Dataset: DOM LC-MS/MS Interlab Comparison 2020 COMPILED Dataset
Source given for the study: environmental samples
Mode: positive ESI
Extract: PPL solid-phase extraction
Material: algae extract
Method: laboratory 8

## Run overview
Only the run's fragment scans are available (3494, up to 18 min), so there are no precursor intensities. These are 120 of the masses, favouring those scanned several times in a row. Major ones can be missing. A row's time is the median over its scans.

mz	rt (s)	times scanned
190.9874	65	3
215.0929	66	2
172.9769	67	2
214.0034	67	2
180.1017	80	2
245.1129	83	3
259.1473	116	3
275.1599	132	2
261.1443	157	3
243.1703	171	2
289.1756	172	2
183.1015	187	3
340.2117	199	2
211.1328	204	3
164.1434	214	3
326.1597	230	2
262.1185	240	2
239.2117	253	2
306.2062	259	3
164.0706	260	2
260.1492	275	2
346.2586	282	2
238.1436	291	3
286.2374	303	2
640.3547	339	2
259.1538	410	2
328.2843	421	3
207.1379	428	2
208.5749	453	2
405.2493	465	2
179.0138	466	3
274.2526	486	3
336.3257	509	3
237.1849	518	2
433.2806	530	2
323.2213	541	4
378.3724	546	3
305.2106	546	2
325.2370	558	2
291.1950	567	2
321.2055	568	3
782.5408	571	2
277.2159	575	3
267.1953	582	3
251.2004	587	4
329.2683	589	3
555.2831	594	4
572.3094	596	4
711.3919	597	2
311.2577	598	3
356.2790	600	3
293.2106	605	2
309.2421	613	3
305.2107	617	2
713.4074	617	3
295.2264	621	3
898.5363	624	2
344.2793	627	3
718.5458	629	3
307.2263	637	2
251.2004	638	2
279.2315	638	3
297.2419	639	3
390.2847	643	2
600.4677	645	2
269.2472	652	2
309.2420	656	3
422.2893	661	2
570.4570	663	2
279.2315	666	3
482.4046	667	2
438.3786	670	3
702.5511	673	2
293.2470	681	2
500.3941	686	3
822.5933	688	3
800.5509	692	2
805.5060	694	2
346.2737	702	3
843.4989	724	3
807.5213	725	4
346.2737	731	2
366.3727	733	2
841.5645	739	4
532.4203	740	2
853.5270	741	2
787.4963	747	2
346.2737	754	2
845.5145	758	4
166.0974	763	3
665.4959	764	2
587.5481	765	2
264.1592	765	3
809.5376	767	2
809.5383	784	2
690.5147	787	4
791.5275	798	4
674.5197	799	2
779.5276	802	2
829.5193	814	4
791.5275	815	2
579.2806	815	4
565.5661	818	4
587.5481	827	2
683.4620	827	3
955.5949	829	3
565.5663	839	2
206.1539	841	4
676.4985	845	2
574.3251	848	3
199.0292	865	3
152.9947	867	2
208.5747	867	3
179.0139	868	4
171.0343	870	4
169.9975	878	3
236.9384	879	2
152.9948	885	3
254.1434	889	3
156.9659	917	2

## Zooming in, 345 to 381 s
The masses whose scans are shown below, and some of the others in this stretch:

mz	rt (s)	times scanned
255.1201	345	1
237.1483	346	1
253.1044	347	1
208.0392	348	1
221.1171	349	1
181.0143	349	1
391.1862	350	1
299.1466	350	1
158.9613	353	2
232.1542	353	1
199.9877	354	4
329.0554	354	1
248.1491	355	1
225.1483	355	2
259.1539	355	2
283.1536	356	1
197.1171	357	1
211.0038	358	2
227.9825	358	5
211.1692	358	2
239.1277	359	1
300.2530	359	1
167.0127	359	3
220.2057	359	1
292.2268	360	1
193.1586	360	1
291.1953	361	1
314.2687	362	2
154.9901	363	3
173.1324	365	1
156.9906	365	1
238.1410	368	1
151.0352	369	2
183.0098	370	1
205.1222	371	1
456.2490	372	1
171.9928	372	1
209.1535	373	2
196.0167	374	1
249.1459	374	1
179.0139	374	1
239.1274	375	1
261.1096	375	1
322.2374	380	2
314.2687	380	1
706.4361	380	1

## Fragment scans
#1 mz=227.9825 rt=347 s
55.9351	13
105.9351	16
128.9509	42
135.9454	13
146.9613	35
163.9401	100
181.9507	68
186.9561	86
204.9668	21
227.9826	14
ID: Likely inorganic or metal-containing ion. (p = 0.80)

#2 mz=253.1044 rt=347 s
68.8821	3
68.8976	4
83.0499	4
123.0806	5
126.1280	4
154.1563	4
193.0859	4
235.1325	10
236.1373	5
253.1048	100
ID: Ion formula probably C11H18NaO5+. A better scan would help confirm this.

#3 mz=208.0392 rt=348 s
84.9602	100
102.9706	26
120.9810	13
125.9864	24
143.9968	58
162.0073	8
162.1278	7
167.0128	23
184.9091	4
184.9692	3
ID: Reads as calcium adduct ion (CaC7H10N3O2+). (p = 0.80)

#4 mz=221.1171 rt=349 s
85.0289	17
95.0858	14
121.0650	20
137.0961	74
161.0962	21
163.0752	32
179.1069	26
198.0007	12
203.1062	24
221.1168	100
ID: Composition C13H17O3+; not identified further. (p = 1.00).
Peak formulas, by exact mass: m/z 85.0289 C4H5O2+ | m/z 95.0858 C7H11+ | m/z 121.0650 C8H9O+ | m/z 137.0961 C9H13O+ (loss of C4H4O2) | m/z 161.0962 C11H13O+ (loss of C2H4O2) | m/z 163.0752 C10H11O2+ (loss of C3H6O) | m/z 179.1069 C11H15O2+ (loss of C2H2O) | m/z 203.1062 C13H15O2+ (loss of H2O) | m/z 221.1168 C13H17O3+ precursor

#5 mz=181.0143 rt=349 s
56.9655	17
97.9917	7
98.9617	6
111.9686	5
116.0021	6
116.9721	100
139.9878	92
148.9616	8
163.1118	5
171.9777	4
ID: Likely inorganic or metal-containing ion. (p = 0.80)

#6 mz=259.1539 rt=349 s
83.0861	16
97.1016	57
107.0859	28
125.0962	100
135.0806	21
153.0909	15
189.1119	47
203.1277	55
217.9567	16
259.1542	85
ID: Level 3: related to the [M+H]+ ion of Diethyl 2-methyl-3-oxosuccinate, CCOC(=O)C(=O)C(C)C(=O)OCC, with +C4H8 (+56.0626 Da). Formula C13H22O5, [M+H]+. The link is tentative.
Peak formulas, by exact mass: m/z 83.0861 C6H11+ | m/z 97.1016 C7H13+ | m/z 107.0859 C8H11+ | m/z 125.0962 C8H13O+ | m/z 135.0806 C9H11O+ | m/z 153.0909 C9H13O2+ | m/z 203.1277 C10H19O4+ (loss of C3H4O) | m/z 259.1542 C13H23O5+ precursor

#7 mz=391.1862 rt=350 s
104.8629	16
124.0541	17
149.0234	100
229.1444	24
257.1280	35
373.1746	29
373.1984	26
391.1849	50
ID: Ion C20H27N2O6+, likely [M+H]+ of C20H26N2O6; structure open. A better scan would help confirm this. (p = 0.82).
Peak formulas, by exact mass: m/z 149.0234 C8H5O3+ | m/z 229.1444 C12H21O4+ | m/z 257.1280 C15H17N2O2+ | m/z 391.1849 C20H27N2O6+ precursor

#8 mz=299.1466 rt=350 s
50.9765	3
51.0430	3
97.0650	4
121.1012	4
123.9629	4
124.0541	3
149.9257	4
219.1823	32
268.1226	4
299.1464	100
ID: Ion formula probably C13H24NaO6+. This ion alone may not settle the call.

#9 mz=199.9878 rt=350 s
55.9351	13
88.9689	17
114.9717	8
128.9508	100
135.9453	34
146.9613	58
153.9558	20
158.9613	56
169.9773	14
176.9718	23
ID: Likely inorganic or metal-containing ion. (p = 0.80)

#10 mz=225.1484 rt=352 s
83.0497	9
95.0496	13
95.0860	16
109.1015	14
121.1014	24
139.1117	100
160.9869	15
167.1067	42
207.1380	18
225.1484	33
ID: Composition C13H21O3+; not identified further. (p = 1.00).
Peak formulas, by exact mass: m/z 83.0497 C5H7O+ | m/z 95.0496 C6H7O+ | m/z 95.0860 C7H11+ | m/z 109.1015 C8H13+ | m/z 121.1014 C9H13+ | m/z 139.1117 C9H15O+ (loss of C4H6O2) | m/z 167.1067 C10H15O2+ (loss of C3H6O) | m/z 207.1380 C13H19O2+ (loss of H2O) | m/z 225.1484 C13H21O3+ precursor

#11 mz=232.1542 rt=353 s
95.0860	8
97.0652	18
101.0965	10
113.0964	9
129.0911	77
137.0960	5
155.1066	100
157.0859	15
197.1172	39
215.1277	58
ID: Composition C11H22NO4+; not identified further. (p = 1.00).
Peak formulas, by exact mass: m/z 95.0860 C7H11+ | m/z 97.0652 C6H9O+ | m/z 101.0965 C6H13O+ | m/z 113.0964 C7H13O+ | m/z 129.0911 C7H13O2+ | m/z 137.0960 C9H13O+ | m/z 155.1066 C9H15O2+ (loss of C2H7NO2) | m/z 157.0859 C8H13O3+ (loss of C3H9NO) | m/z 197.1172 C11H17O3+ (loss of H2O + NH3) | m/z 215.1277 C11H19O4+ (loss of NH3)

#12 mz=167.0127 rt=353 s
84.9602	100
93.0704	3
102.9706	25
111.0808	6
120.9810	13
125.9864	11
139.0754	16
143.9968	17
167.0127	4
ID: Likely inorganic or metal-containing ion. (p = 0.80)

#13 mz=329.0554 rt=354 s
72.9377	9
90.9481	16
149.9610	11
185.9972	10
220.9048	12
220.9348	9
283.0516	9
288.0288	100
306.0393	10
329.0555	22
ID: Reads as iron adduct ion (FeC9H22N2O5Cl+). (p = 0.76)

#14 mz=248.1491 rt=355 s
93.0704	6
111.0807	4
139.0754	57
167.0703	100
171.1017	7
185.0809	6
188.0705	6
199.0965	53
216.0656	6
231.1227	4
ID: Ion C11H22NO5+, likely [M+NH4]+ of C11H18O5; structure open. (p = 0.98).
Peak formulas, by exact mass: m/z 93.0704 C7H9+ | m/z 139.0754 C8H11O2+ | m/z 167.0703 C9H11O3+ | m/z 171.1017 C9H15O3+ (loss of C2H7NO2) | m/z 185.0809 C9H13O4+ | m/z 199.0965 C10H15O4+ | m/z 231.1227 C11H19O5+ (loss of NH3)

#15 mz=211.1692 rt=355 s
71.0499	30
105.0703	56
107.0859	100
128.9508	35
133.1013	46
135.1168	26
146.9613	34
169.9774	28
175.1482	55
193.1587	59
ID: Composition C13H23O2+; not identified further. (p = 1.00).
Peak formulas, by exact mass: m/z 71.0499 C4H7O+ | m/z 105.0703 C8H9+ | m/z 107.0859 C8H11+ | m/z 133.1013 C10H13+ | m/z 135.1168 C10H15+ (loss of C3H8O2) | m/z 175.1482 C13H19+ (loss of 2 H2O) | m/z 193.1587 C13H21O+ (loss of H2O)

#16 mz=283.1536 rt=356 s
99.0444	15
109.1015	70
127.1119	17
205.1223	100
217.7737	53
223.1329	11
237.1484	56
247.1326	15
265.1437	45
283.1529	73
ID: Ion C15H23O5+, likely [M+H]+ of C15H22O5; structure open. (p = 0.89).
Ranked candidates for C15H22O5 [M+H]+: artemisinin, CC1CCC2C(C)C(=O)OC3OC4(C)CCC1C32OO4: 6% | CCC1C(=O)OC2OC3(C)CCC4CCCC1C42OO3: 5% | CC1CCC2C(C)(C=O)OC3OC4(C)CCC1C32OO4: 4% | not listed: 85%
Peak formulas, by exact mass: m/z 99.0444 C5H7O2+ | m/z 109.1015 C8H13+ | m/z 127.1119 C8H15O+ | m/z 205.1223 C13H17O2+ (loss of C2H6O3) | m/z 223.1329 C13H19O3+ (loss of C2H4O2) | m/z 237.1484 C14H21O3+ (loss of CH2O2) | m/z 247.1326 C15H19O3+ (loss of 2 H2O) | m/z 265.1437 C15H21O4+ (loss of H2O) | m/z 283.1529 C15H23O5+ precursor

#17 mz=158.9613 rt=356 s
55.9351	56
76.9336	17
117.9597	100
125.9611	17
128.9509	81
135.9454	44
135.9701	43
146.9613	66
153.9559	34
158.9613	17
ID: Likely salt cluster ion. (p = 0.80)

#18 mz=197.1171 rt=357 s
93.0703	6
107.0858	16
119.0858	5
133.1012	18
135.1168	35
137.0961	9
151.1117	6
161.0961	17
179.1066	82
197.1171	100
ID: C11H16O3, seen as [M+H]+. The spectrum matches Loliolide, O1C(=O)C=C2C(C)(C)CC(O)CC12C (MSI level 2). Regioisomers cannot be ruled out by MS2.
Peak formulas, by exact mass: m/z 93.0703 C7H9+ | m/z 107.0858 C8H11+ (loss of C3H6O3) | m/z 119.0858 C9H11+ (loss of C2H6O3) | m/z 133.1012 C10H13+ (loss of CH2O2 + H2O) | m/z 135.1168 C10H15+ (loss of CH2O3) | m/z 137.0961 C9H13O+ (loss of C2H4O2) | m/z 151.1117 C10H15O+ (loss of CH2O2) | m/z 161.0961 C11H13O+ (loss of 2 H2O) | m/z 179.1066 C11H15O2+ (loss of H2O) | m/z 197.1171 C11H17O3+ precursor

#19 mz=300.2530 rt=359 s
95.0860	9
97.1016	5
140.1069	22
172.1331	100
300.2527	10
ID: Composition C17H34NO3+; not identified further. (p = 0.95).
Peak formulas, by exact mass: m/z 95.0860 C7H11+ | m/z 97.1016 C7H13+ | m/z 140.1069 C8H14NO+ | m/z 172.1331 C9H18NO2+ | m/z 300.2527 C17H34NO3+ precursor

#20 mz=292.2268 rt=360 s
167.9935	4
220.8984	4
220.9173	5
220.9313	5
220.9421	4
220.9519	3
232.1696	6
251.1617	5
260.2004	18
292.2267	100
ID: Ion C18H30NO2+, likely [M+H]+ of C18H29NO2; structure open.

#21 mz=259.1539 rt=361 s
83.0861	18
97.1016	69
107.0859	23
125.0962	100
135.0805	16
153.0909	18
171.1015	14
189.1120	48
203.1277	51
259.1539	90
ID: Ion C13H23O5+, likely [M+H]+ of C13H22O5; structure open. (p = 0.87). Class: Fatty Acyls.
Ranked candidates for C13H22O5 [M+H]+: COC(=O)CCCCCCCC(=O)OCC1CO1 (in silico): 5% | 9-[(3-methyloxiran-2-yl)methoxy]-9-oxononanoic acid, CC1OC1COC(=O)CCCCCCCC(=O)O: 4% | 10-(oxiran-2-ylmethoxy)-10-oxodecanoic acid, O=C(O)CCCCCCCCC(=O)OCC1CO1: 3% | not listed: 88%
Peak formulas, by exact mass: m/z 83.0861 C6H11+ | m/z 97.1016 C7H13+ | m/z 107.0859 C8H11+ | m/z 125.0962 C8H13O+ | m/z 135.0805 C9H11O+ | m/z 153.0909 C9H13O2+ | m/z 171.1015 C9H15O3+ (loss of C4H8O2) | m/z 189.1120 C9H17O4+ (loss of C4H6O) | m/z 203.1277 C10H19O4+ (loss of C3H4O) | m/z 259.1539 C13H23O5+ precursor

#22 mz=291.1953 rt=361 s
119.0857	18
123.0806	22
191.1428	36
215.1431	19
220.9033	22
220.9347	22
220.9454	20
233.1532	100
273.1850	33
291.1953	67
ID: Composition C18H27O3+; not identified further. (p = 0.99).
Peak formulas, by exact mass: m/z 119.0857 C9H11+ | m/z 123.0806 C8H11O+ | m/z 191.1428 C13H19O+ | m/z 215.1431 C15H19O+ (loss of C3H8O2) | m/z 233.1532 C15H21O2+ (loss of C3H6O) | m/z 273.1850 C18H25O2+ (loss of H2O) | m/z 291.1953 C18H27O3+ precursor

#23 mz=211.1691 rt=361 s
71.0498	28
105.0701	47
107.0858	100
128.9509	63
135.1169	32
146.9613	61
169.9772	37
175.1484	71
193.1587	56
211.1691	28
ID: Ion C13H23O2+, likely [M+H]+ of C13H22O2; structure open. (p = 0.85).
Peak formulas, by exact mass: m/z 71.0498 C4H7O+ | m/z 105.0701 C8H9+ | m/z 107.0858 C8H11+ | m/z 135.1169 C10H15+ (loss of C3H8O2) | m/z 175.1484 C13H19+ (loss of 2 H2O) | m/z 193.1587 C13H21O+ (loss of H2O) | m/z 211.1691 C13H23O2+ precursor

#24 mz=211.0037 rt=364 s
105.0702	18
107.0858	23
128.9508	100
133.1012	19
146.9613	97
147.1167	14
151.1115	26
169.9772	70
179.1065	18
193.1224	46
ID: Reads as iron adduct ion (FeC6H9N3O2+). (p = 0.72)

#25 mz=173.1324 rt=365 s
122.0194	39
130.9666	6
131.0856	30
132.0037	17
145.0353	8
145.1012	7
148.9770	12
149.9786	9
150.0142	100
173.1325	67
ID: Composition C13H17+; not identified further. A better scan would help confirm this. Much of the strong signal is not assigned to this ion.

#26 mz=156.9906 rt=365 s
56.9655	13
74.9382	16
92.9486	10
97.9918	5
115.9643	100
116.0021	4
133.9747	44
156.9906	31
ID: Likely inorganic or metal-containing ion. (p = 0.80)

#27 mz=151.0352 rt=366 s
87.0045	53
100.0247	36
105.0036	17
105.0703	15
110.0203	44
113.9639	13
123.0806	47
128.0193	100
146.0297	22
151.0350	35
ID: Reads as magnesium adduct ion (MgC5H7N2O2+). A better scan would help confirm this. (p = 0.77)

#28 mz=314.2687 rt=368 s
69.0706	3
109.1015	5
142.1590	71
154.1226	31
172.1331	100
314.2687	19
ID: Composition C18H36NO3+; not identified further. (p = 0.99).
Peak formulas, by exact mass: m/z 109.1015 C8H13+ | m/z 142.1590 C9H20N+ | m/z 154.1226 C9H16NO+ | m/z 172.1331 C9H18NO2+ | m/z 314.2687 C18H36NO3+ precursor

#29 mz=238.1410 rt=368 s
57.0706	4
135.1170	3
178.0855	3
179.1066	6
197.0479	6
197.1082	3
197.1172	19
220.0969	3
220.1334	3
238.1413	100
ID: Ion formula probably C11H21NNaO3+. This ion alone may not settle the call. (p = 0.72).
Peak formulas, by exact mass: m/z 57.0706 C4H9+ | m/z 135.1170 C10H15+ | m/z 179.1066 C11H15O2+ | m/z 197.1172 C11H17O3+ | m/z 238.1413 C11H21NNaO3+ precursor

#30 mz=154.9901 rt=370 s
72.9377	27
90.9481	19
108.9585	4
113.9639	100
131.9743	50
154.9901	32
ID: Likely inorganic or metal-containing ion. (p = 0.80)

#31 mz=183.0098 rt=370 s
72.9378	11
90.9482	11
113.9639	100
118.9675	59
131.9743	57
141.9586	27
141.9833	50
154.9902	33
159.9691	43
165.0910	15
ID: Likely inorganic or metal-containing ion. (p = 0.80)

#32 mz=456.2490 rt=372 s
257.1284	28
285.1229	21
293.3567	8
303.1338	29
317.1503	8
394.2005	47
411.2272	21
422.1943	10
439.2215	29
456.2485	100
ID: Composition C25H34N3O5+; not identified further.

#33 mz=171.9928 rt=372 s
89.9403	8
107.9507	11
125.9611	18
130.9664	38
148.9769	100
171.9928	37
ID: Likely inorganic or metal-containing ion. (p = 0.80)

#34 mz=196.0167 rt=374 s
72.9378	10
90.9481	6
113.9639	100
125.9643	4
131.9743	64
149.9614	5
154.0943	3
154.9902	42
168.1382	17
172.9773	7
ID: Likely inorganic or metal-containing ion. (p = 0.80)

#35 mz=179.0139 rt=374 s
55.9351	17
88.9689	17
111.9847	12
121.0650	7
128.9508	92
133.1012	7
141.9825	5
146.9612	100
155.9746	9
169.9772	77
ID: Likely inorganic or metal-containing ion. (p = 0.80)

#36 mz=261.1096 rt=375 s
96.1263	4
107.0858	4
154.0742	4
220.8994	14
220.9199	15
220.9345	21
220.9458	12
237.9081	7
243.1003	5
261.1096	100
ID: Composition C13H18NaO4+; not identified further. This ion alone may not settle the call.

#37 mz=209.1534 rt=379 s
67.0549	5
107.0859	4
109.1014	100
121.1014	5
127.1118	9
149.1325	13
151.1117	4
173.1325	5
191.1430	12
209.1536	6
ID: Composition C13H21O2+; not identified further. (p = 1.00).
Peak formulas, by exact mass: m/z 67.0549 C5H7+ | m/z 107.0859 C8H11+ | m/z 109.1014 C8H13+ | m/z 121.1014 C9H13+ (loss of C4H8O2) | m/z 127.1118 C8H15O+ (loss of C5H6O) | m/z 149.1325 C11H17+ (loss of C2H4O2) | m/z 151.1117 C10H15O+ (loss of C3H6O) | m/z 173.1325 C13H17+ (loss of 2 H2O) | m/z 191.1430 C13H19O+ (loss of H2O) | m/z 209.1536 C13H21O2+ precursor

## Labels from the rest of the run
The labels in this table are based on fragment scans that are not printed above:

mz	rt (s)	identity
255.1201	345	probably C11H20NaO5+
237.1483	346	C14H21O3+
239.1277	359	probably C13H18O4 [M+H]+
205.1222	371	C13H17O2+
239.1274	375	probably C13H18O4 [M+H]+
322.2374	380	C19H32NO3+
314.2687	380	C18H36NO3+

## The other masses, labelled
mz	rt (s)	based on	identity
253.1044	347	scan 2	tentatively C11H18NaO5+
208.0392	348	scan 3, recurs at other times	probably a calcium adduct ion (perhaps background, or a peak's tail)
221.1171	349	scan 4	C13H17O3+
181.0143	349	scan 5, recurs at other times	probably an inorganic or metal-containing ion (perhaps background, or a peak's tail)
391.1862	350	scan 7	probably C20H26N2O6 [M+H]+
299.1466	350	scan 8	tentatively C13H24NaO6+
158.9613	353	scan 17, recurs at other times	probably a salt cluster ion (perhaps background, or a peak's tail)
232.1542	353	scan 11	C11H22NO4+
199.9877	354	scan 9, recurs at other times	probably an inorganic or metal-containing ion (perhaps background, or a peak's tail)
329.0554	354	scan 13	probably an iron adduct ion
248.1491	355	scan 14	probably C11H18O5 [M+NH4]+
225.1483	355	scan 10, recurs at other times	C13H21O3+ (perhaps background, or a peak's tail)
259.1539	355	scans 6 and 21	probably C13H22O5 [M+H]+
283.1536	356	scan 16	probably C15H22O5 [M+H]+
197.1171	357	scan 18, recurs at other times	putatively Loliolide, C11H16O3 [M+H]+ (perhaps background, or a peak's tail)
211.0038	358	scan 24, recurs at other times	probably an iron adduct ion (perhaps background, or a peak's tail)
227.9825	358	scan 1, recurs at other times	probably an inorganic or metal-containing ion (perhaps background, or a peak's tail)
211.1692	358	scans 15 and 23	probably C13H22O2 [M+H]+
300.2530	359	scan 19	C17H34NO3+
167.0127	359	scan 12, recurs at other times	probably an inorganic or metal-containing ion (perhaps background, or a peak's tail)
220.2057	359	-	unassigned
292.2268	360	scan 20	probably C18H29NO2 [M+H]+
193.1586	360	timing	probably [M+H-H2O]+ of the molecule that gives 211.1692 (C13H22O2)
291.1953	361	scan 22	C18H27O3+
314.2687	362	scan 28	C18H36NO3+
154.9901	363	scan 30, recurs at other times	probably an inorganic or metal-containing ion (perhaps background, or a peak's tail)
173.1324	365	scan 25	probably C13H17+ (the spectrum may be mixed)
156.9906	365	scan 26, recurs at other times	probably an inorganic or metal-containing ion (perhaps background, or a peak's tail)
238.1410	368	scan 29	tentatively C11H21NNaO3+
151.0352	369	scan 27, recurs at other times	probably a magnesium adduct ion (perhaps background, or a peak's tail)
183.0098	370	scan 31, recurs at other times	probably an inorganic or metal-containing ion (perhaps background, or a peak's tail)
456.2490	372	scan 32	probably C25H34N3O5+
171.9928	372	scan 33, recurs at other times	probably an inorganic or metal-containing ion (perhaps background, or a peak's tail)
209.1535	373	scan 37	C13H21O2+
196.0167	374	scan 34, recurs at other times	probably an inorganic or metal-containing ion (perhaps background, or a peak's tail)
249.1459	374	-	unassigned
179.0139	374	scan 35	probably an inorganic or metal-containing ion
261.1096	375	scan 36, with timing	probably [M+Na]+ of the molecule that gives 239.1274 (C13H18O4)
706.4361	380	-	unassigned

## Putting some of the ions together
- At 358 s, 2 masses probably come from one molecule, C13H22O2: 211.1692 [M+H]+ and 193.1586 [M+H-H2O]+.
- At 375 s, 2 masses probably come from one molecule, C13H18O4: 239.1274 [M+H]+ and 261.1096 [M+Na]+.